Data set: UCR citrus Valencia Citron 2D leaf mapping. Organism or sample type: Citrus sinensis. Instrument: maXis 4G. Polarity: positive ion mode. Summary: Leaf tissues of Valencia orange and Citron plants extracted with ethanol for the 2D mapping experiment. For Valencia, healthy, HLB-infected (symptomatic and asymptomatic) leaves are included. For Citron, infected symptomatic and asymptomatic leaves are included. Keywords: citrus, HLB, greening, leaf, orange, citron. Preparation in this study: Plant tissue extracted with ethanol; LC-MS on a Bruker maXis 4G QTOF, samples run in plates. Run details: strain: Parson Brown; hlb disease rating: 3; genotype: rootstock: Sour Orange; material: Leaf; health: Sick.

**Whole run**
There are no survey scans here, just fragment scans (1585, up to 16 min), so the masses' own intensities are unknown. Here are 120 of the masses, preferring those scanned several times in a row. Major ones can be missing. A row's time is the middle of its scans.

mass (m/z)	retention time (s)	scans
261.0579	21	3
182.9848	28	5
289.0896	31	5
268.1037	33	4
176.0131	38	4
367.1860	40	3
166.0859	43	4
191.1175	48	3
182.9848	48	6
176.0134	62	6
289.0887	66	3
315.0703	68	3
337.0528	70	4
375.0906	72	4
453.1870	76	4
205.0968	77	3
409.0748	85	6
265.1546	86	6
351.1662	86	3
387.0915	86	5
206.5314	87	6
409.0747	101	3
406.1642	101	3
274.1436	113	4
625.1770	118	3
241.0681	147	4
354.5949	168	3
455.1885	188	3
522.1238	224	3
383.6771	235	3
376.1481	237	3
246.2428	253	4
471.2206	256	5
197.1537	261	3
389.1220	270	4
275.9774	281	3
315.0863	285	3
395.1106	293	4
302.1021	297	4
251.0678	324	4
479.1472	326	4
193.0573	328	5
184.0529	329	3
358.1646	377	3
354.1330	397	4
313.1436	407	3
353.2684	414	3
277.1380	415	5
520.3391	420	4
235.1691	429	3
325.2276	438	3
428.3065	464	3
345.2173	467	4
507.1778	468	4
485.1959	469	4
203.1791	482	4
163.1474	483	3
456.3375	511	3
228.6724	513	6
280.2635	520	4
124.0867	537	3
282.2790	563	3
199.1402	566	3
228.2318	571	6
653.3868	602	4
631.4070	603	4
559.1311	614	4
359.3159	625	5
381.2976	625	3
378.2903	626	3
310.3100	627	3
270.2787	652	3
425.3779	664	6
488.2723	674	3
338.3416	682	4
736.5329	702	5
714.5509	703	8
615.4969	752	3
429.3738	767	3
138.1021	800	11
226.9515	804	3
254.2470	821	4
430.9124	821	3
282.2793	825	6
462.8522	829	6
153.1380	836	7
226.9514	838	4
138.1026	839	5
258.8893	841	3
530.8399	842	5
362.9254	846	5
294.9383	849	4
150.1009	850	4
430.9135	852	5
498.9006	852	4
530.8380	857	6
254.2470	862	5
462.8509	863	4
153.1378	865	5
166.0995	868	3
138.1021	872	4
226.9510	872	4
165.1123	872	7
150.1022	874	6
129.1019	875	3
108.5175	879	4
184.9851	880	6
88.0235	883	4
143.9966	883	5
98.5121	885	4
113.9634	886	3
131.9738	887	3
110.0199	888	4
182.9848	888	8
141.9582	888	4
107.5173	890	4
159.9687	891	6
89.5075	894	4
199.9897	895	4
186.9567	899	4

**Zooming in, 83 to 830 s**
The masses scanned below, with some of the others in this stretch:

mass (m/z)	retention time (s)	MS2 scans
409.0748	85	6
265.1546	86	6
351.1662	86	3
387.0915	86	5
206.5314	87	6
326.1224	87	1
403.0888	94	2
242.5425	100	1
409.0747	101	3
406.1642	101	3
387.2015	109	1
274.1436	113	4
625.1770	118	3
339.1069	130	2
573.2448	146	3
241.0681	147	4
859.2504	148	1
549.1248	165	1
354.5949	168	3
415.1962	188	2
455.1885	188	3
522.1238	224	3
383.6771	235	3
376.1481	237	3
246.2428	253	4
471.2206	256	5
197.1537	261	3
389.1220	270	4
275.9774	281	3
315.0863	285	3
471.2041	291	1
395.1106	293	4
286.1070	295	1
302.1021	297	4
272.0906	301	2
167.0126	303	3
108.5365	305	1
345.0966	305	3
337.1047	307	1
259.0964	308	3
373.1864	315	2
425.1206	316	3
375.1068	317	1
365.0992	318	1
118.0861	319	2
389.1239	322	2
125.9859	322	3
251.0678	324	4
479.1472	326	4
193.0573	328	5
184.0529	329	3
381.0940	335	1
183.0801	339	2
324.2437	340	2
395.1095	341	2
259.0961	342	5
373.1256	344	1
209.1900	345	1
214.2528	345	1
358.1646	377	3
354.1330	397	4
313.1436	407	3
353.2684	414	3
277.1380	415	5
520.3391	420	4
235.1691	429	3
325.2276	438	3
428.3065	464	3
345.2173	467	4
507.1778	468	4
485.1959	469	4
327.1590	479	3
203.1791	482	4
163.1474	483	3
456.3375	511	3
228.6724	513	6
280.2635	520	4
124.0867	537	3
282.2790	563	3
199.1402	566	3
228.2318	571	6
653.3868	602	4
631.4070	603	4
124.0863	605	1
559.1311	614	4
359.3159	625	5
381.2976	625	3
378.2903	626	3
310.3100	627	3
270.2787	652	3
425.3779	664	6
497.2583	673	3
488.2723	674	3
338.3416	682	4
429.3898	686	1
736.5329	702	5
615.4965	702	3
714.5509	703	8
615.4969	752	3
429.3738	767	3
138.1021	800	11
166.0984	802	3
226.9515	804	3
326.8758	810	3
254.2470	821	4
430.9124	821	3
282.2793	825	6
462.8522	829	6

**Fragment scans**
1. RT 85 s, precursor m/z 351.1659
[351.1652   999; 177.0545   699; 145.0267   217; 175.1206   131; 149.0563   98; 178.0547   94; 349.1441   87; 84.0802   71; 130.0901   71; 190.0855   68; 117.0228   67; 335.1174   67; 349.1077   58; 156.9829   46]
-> Ion C16H23N4O5+, likely [M+H]+ of C16H22N4O5; structure open. A better scan would help confirm this.
Fragment ions:
  84.0802 C5H10N+
  149.0563 C4H9N2O4+
  177.0545 C10H9O3+
  190.0855 C11H12NO2+
  351.1652 C16H23N4O5+ precursor
Structure candidates for C16H22N4O5 [M+H]+, most likely first:
  COc1cc(C=CC(=O)NC(CCCNC(=N)N)C(=O)O)ccc1O (in silico): 11%
  COC(=Cc1ccc(O)cc1)C(=O)NC(=N)NCCCC(N)C(=O)O: 4%
  something else: 85%

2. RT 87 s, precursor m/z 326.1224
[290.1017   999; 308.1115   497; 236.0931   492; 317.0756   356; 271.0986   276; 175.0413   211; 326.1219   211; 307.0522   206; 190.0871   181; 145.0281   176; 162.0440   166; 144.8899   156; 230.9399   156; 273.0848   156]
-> Mass differences fit H2O to 308.1115, 2 H2O to 290.1017. Formula candidates: C13H21NNaO7+, score 0.17. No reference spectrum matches.

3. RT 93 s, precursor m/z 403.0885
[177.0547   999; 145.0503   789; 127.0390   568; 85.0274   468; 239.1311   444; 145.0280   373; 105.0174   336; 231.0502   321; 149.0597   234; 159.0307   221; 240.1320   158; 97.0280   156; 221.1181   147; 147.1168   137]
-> Ion C16H19O12+, likely [M+H]+ of C16H18O12; structure open.
Fragment ions:
  85.0274 C4H5O2+
  97.0280 C5H5O2+
  105.0174 C3H5O4+
  127.0390 C6H7O3+
  145.0280 C9H5O2+
  145.0503 C6H9O4+
  147.1168 C11H15+
  149.0597 C9H9O2+
  177.0547 C10H9O3+
  231.0502 C9H11O7+

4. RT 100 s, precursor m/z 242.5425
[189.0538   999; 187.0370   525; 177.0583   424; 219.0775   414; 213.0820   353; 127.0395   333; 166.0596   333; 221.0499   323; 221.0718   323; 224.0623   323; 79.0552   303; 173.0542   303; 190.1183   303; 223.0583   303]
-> No confident formula. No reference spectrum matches.

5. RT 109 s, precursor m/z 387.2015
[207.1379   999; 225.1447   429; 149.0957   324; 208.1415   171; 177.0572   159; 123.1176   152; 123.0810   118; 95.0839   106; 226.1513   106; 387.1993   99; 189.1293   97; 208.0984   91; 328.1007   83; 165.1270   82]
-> Ion C19H31O8+, likely [M+H]+ of C19H30O8; structure open.
Fragment ions:
  123.0810 C8H11O+
  123.1176 C9H15+
  149.0957 C10H13O+
  165.1270 C11H17O+
  207.1379 C13H19O2+
  387.1993 C19H31O8+ precursor
Structure candidates, most likely first:
  Macarangioside D, CC(C=CC1C(CO)=CC(=O)CC1(C)C)OC1OC(CO)C(O)C(O)C1O as [M+H]+: 9%
  Pisumionoside, CC(=O)C=CC1(O)C(C)(C)CC(OC2OC(CO)C(O)C(O)C2O)CC1(C)O as [M+H-H2O]+: 5%
  CC1=CC(=O)CC(C)(C)C1=CC(O)C(C)OC1OC(CO)C(O)C(O)C1O as [M+H]+: 3%
  something else: 83%

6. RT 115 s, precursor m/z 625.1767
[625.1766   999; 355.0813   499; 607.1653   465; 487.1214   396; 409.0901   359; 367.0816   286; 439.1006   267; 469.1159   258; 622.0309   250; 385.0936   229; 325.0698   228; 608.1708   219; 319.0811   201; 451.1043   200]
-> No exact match. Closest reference: 5,7-dihydroxy-3-(4-hydroxyphenyl)-6,8-bis[3,4,5-trihydroxy-6-(hydroxymethyl)oxan-2-yl]chromen-4-one, O=c1c(-c2ccc(O)cc2)coc2c(C3OC(CO)C(O)C(O)C3O)c(O)c(C3OC(CO)C(O)C(O)C3O)c(O)c12 ([M+H]+ 595.1657), shifted by +30.0106 (+CH2O). (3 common, 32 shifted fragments) So [M+H]+ of C28H32O16. The link is tentative.
Fragment ions:
  325.0698 C18H13O6+
  355.0813 C19H15O7+
  367.0816 C20H15O7+
  385.0936 C20H17O8+
  451.1043 C17H23O14+
  469.1159 C17H25O15+
  487.1214 C24H23O11+
  607.1653 C28H31O15+
  625.1766 C28H33O16+ precursor

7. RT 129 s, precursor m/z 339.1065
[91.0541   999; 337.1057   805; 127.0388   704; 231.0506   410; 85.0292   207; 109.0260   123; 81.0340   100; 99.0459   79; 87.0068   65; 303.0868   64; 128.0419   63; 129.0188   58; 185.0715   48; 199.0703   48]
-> The ion is C16H19O8+.
Fragment ions:
  81.0340 C5H5O+
  85.0292 C4H5O2+
  87.0068 C3H3O3+
  91.0541 C7H7+
  127.0388 C6H7O3+
  129.0188 C5H5O4+
  231.0506 C9H11O7+
  303.0868 C16H15O6+

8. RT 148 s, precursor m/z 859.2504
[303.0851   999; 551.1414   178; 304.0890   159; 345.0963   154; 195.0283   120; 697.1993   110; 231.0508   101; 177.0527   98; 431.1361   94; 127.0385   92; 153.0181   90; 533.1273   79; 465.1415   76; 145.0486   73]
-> Ion C37H47O23+, likely [M+H]+ of C37H46O23; structure open. Likely class: Flavonoids.
Fragment ions:
  127.0385 C6H7O3+
  145.0486 C6H9O4+
  153.0181 C7H5O4+
  195.0283 C9H7O5+
  231.0508 C9H11O7+
  303.0851 C16H15O6+
  345.0963 C18H17O7+
  533.1273 C25H25O13+
  697.1993 C31H37O18+

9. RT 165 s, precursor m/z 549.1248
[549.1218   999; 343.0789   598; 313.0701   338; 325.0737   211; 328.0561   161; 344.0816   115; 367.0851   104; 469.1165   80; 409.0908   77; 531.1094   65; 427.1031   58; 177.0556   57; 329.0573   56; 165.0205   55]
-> Ion C25H25O14+, likely [M+H]+ of C25H24O14; structure open.
Fragment ions:
  177.0556 C10H9O3+
  313.0701 C17H13O6+
  325.0737 C11H17O11+
  343.0789 C18H15O7+
  367.0851 C13H19O12+
  409.0908 C22H17O8+
  427.1031 C22H19O9+
  469.1165 C24H21O10+
  531.1094 C25H23O13+
  549.1218 C25H25O14+ precursor

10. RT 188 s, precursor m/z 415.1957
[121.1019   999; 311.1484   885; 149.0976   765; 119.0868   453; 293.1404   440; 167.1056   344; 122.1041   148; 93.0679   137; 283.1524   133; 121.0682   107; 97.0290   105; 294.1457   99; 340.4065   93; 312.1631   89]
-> The ion is C20H31O9+.
Fragment ions:
  97.0290 C5H5O2+
  119.0868 C9H11+
  121.1019 C9H13+
  167.1056 C10H15O2+
  283.1524 C15H23O5+
  293.1404 C16H21O5+
  311.1484 C16H23O6+

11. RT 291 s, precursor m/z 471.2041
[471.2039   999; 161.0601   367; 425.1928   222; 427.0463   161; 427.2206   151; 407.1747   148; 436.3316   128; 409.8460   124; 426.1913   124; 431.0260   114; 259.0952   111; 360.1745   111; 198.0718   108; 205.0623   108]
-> The ion is C26H31O8+. A better scan would help confirm this.

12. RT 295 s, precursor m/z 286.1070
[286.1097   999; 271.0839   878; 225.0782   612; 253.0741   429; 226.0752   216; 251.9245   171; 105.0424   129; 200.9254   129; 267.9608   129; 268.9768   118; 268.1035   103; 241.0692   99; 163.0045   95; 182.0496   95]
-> Ion C16H16NO4+, likely [M+H]+ of C16H15NO4; structure open.
Structure candidates for C16H15NO4 [M+H]+, most likely first:
  Arborinine, COc1cc2c(c(O)c1OC)c(=O)c1ccccc1n2C: 25%
  something else: 75%

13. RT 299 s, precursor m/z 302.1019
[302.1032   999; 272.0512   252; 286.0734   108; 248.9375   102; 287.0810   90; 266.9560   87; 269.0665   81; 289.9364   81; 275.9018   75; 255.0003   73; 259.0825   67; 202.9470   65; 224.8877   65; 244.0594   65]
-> Best ion formula, uncertain: C16H16NO5+.

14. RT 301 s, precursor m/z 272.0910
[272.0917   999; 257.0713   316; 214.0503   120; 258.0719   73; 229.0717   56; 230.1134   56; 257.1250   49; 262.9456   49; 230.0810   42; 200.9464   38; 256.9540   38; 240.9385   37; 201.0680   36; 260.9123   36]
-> The ion is C15H14NO4+. A better scan would help confirm this.

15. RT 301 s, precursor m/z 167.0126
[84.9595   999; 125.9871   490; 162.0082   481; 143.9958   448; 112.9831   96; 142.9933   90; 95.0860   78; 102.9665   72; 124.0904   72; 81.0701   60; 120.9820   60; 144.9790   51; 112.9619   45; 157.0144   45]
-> Reads as inorganic or metal-containing ion.

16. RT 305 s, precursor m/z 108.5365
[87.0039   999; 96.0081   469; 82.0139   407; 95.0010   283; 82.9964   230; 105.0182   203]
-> No confident formula. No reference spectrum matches.

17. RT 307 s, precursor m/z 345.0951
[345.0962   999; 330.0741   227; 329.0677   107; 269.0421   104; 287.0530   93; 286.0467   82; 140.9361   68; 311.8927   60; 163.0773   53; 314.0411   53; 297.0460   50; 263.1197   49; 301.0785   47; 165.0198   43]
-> Best ion formula, uncertain: C18H17O7+.

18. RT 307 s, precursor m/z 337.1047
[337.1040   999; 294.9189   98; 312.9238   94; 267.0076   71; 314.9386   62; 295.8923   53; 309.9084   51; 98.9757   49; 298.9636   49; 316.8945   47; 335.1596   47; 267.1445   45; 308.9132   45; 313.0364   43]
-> Best ion formula, uncertain: C18H18NaO5+. Another ion of the same compound would help confirm this.

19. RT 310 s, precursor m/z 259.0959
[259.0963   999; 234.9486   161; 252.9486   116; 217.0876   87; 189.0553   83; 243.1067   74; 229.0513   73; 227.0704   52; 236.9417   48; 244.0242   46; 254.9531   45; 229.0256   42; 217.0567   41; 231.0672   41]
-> Best ion formula, uncertain: C15H15O4+.

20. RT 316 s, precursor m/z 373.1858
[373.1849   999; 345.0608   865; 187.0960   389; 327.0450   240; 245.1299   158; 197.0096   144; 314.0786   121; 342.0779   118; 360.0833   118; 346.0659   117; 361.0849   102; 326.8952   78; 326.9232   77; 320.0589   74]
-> The ion is C18H29O8+. A better scan would help confirm this. Some main peaks are unassigned, so the spectrum may be mixed.

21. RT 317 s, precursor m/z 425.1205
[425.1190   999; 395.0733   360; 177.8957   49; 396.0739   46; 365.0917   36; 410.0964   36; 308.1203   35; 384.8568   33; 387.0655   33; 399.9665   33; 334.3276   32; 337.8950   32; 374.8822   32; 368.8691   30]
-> The ion is C21H22NaO8+.
Fragment ions:
  395.0733 C19H16NaO8+
  425.1190 C21H22NaO8+ precursor

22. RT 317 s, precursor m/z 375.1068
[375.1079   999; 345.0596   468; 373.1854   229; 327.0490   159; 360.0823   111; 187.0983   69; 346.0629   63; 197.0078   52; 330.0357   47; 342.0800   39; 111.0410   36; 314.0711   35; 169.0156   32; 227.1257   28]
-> Ion C19H19O8+, likely [M+H]+ of C19H18O8; structure open. A better scan would help confirm this.
Fragment ions:
  197.0078 C8H5O6+
  327.0490 C17H11O7+
  345.0596 C17H13O8+
  375.1079 C19H19O8+ precursor

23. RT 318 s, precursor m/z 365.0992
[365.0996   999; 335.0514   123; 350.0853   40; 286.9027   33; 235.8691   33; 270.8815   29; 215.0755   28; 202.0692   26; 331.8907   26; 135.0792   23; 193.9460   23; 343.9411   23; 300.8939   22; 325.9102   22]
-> The ion is C19H18NaO6+. A better scan would help confirm this.

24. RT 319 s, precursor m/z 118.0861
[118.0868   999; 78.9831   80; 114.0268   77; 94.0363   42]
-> Best ion formula, uncertain: C5H12NO2+.

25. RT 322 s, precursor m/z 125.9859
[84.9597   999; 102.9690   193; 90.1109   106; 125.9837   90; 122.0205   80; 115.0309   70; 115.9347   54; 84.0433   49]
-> Reads as calcium adduct ion (CaC3H4NO2+).

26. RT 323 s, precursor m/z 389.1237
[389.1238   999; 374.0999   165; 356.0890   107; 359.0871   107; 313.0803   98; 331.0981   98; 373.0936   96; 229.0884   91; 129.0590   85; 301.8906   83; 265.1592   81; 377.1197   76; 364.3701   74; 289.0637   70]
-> The ion is C20H21O8+. A better scan would help confirm this.

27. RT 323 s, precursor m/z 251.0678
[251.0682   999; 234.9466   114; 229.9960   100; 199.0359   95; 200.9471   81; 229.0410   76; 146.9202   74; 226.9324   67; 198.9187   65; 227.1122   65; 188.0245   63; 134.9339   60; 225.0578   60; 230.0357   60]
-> Best ion formula, uncertain: C14H12NaO3+. Another ion of the same compound would help confirm this.

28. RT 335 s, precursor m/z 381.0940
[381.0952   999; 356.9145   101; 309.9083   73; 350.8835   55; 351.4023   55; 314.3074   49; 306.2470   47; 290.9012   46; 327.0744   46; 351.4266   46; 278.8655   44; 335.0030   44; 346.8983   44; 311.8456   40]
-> Best ion formula, uncertain: C19H18NaO7+. A better scan would help confirm this.

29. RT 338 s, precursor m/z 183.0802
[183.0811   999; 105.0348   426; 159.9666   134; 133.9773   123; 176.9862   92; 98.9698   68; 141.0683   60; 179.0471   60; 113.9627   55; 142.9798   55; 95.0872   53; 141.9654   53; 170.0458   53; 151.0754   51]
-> Best ion formula, uncertain: C13H11O+.

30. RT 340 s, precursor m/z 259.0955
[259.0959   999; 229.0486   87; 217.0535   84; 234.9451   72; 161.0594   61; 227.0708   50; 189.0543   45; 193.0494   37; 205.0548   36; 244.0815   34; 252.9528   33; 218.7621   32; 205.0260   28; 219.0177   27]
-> Best ion formula, uncertain: C15H15O4+.

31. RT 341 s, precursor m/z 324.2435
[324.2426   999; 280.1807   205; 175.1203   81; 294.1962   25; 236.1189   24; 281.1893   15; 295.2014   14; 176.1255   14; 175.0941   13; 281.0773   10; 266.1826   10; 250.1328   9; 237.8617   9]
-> Likely 4-[4-(diethylamino)benzenecarboximidoyl]-N,N-diethylaniline, CCN(CC)c1ccc(C(=N)c2ccc(N(CC)CC)cc2)cc1 (C21H29N3, [M+H]+).
Fragment ions:
  280.1807 C18H22N3+
  294.1962 C19H24N3+
  324.2426 C21H30N3+ precursor
Structure candidates for C21H29N3 [M+H]+, most likely first:
  4-[4-(diethylamino)benzenecarboximidoyl]-N,N-diethylaniline, CCN(CC)c1ccc(C(=N)c2ccc(N(CC)CC)cc2)cc1: 72%
  something else: 28%

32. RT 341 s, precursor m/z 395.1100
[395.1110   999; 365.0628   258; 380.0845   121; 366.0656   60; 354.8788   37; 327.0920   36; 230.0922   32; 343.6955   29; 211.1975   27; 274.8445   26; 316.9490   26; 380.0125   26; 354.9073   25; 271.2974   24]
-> Ion C20H20NaO7+, likely [M+Na]+ of C20H20O7; structure open. Likely class: Flavonoids.
Fragment ions:
  365.0628 C18H14NaO7+
  395.1110 C20H20NaO7+ precursor

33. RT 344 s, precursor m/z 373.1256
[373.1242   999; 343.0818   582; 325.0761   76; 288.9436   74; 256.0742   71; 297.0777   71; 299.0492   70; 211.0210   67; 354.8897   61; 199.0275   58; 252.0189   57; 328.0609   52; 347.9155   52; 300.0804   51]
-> Appears at about the same time as scan 32, and the two masses fit one molecule, C20H20O7, as [M+Na]+ there and [M+H]+ here. [M+H]+ of C20H20O7; a weak lead is Tangeritin, COc1ccc(-c2cc(=O)c3c(OC)c(OC)c(OC)c(OC)c3o2)cc1 or something close to it. A better scan would help confirm this.
Fragment ions:
  297.0777 C17H13O5+
  343.0818 C18H15O7+
  373.1242 C20H21O7+ precursor
Structure candidates for C20H20O7 [M+H]+, most likely first:
  Tangeritin, COc1ccc(-c2cc(=O)c3c(OC)c(OC)c(OC)c(OC)c3o2)cc1: 23%
  something else: 77%

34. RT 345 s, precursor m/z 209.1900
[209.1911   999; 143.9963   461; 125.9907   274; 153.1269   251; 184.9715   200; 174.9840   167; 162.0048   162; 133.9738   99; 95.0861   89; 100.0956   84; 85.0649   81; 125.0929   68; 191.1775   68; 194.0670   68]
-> Best ion formula, uncertain: C14H25O+.

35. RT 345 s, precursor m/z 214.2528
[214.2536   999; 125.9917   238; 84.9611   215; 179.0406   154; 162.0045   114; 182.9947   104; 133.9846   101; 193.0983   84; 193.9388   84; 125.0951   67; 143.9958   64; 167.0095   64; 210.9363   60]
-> Best ion formula, uncertain: C14H32N+.

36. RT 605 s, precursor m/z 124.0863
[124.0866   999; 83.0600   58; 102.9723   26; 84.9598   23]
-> The ion is C6H10N3+.
Fragment ions:
  83.0600 C4H7N2+
  124.0866 C6H10N3+ precursor

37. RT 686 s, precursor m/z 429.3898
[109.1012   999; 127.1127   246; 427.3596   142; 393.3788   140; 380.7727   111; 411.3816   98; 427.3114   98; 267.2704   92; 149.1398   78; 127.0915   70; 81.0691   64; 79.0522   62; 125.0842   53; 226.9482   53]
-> Best ion formula, uncertain: C26H53O4+. A better scan would help confirm this.
Fragment ions:
  81.0691 C6H9+
  109.1012 C8H13+
  127.1127 C8H15O+
  267.2704 C18H35O+
  411.3816 C26H51O3+

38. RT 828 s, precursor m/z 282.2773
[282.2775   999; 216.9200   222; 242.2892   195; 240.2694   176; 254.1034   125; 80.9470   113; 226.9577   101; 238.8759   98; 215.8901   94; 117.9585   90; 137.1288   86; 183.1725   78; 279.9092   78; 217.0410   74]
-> Best ion formula, uncertain: C18H36NO+. A better scan would help confirm this.

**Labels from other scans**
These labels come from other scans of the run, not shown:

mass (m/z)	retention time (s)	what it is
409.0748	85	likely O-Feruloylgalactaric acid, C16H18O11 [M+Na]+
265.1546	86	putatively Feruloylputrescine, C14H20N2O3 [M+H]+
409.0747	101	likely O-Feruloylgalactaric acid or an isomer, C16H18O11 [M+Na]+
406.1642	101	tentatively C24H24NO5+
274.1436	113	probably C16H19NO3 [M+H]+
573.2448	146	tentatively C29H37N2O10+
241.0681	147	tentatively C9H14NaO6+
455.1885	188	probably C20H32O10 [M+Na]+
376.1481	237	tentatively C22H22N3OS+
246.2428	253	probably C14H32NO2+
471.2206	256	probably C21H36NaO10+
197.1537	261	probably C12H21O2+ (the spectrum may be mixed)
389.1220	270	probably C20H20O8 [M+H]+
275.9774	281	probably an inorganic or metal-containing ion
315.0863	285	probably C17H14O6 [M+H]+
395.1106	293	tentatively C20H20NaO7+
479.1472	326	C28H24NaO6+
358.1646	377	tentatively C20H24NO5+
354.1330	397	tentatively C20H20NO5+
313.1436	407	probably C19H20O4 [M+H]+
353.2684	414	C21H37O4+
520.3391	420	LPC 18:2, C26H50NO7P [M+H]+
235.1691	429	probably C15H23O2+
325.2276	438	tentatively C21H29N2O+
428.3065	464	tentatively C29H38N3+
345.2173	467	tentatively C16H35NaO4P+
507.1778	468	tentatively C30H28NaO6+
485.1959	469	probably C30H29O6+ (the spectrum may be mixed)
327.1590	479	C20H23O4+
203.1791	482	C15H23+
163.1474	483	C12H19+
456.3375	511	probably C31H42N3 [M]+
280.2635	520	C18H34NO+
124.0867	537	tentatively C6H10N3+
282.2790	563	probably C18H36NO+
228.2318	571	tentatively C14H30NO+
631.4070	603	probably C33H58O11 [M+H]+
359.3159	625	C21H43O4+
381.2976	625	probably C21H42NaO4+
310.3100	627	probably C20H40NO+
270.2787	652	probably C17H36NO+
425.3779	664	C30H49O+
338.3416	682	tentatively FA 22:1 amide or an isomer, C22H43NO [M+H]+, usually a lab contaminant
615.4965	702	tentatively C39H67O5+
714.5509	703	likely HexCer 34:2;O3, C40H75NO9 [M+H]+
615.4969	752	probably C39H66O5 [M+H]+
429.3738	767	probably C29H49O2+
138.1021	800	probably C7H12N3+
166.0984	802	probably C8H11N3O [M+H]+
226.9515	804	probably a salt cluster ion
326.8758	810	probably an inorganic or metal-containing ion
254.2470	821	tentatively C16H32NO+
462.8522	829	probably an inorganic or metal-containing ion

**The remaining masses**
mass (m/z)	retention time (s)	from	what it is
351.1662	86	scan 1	probably C16H22N4O5 [M+H]+
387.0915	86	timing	probably [M+H]+ of the molecule that gives 409.0748 (likely O-Feruloylgalactaric acid)
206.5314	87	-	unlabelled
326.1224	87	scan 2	unlabelled
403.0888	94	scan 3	probably C16H18O12 [M+H]+
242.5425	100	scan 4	unlabelled
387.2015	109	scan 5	probably C19H30O8 [M+H]+
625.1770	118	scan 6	probably C28H32O16 [M+H]+
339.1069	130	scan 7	C16H19O8+
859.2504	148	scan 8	probably C37H46O23 [M+H]+
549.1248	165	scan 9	probably C25H24O14 [M+H]+
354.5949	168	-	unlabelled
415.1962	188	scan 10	C20H31O9+
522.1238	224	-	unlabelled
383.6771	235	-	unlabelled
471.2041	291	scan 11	probably C26H31O8+
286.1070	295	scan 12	probably C16H15NO4 [M+H]+
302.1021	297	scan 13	tentatively C16H16NO5+
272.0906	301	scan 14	probably C15H14NO4+
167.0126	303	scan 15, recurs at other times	probably an inorganic or metal-containing ion (perhaps background, or a peak's tail)
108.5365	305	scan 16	unlabelled
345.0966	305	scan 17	tentatively C18H17O7+
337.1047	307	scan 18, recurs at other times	tentatively C18H18NaO5+ (perhaps background, or a peak's tail)
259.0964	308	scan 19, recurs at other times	tentatively C15H15O4+ (perhaps background, or a peak's tail)
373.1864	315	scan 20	probably C18H29O8+ (the spectrum may be mixed)
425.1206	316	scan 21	C21H22NaO8+
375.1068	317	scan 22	probably C19H18O8 [M+H]+
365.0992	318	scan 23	probably C19H18NaO6+
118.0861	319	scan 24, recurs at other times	tentatively C5H12NO2+ (perhaps background, or a peak's tail)
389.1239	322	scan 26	probably C20H21O8+
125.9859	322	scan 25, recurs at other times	probably a calcium adduct ion (perhaps background, or a peak's tail)
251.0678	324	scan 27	tentatively C14H12NaO3+
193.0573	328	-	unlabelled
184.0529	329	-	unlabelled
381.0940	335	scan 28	tentatively C19H18NaO7+
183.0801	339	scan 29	tentatively C13H11O+
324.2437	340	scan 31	likely 4-[4-(diethylamino)benzenecarboximidoyl]-N,N-diethylaniline, C21H29N3 [M+H]+, usually a lab contaminant
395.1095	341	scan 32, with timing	probably [M+Na]+ of the molecule that gives 373.1256 (tentatively Tangeritin or an isomer)
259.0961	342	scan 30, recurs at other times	tentatively C15H15O4+ (perhaps background, or a peak's tail)
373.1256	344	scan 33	tentatively Tangeritin or an isomer, C20H20O7 [M+H]+
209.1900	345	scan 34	tentatively C14H25O+
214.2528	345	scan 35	tentatively C14H32N+
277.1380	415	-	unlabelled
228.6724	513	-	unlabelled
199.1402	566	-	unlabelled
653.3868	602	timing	probably [M+Na]+ of the molecule that gives 631.4070 (C33H58O11)
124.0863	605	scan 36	C6H10N3+
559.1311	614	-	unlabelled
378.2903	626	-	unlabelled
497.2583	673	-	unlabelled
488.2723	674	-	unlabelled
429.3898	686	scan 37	tentatively C26H53O4+
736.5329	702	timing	probably [M+Na]+ of the molecule that gives 714.5509 (likely HexCer 34:2;O3)
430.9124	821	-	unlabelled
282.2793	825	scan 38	tentatively C18H36NO+

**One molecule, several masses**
- At 85 s, 2 masses probably come from one molecule, likely O-Feruloylgalactaric acid (C16H18O11): 409.0748 [M+Na]+ and 387.0915 [M+H]+.
- At 344 s, 2 masses probably come from one molecule, tentatively Tangeritin or an isomer (C20H20O7): 373.1256 [M+H]+ and 395.1095 [M+Na]+.
- At 603 s, 2 masses probably come from one molecule, C33H58O11: 631.4070 [M+H]+ and 653.3868 [M+Na]+.
- At 703 s, 2 masses probably come from one molecule, likely HexCer 34:2;O3 (C40H75NO9): 714.5509 [M+H]+ and 736.5329 [M+Na]+.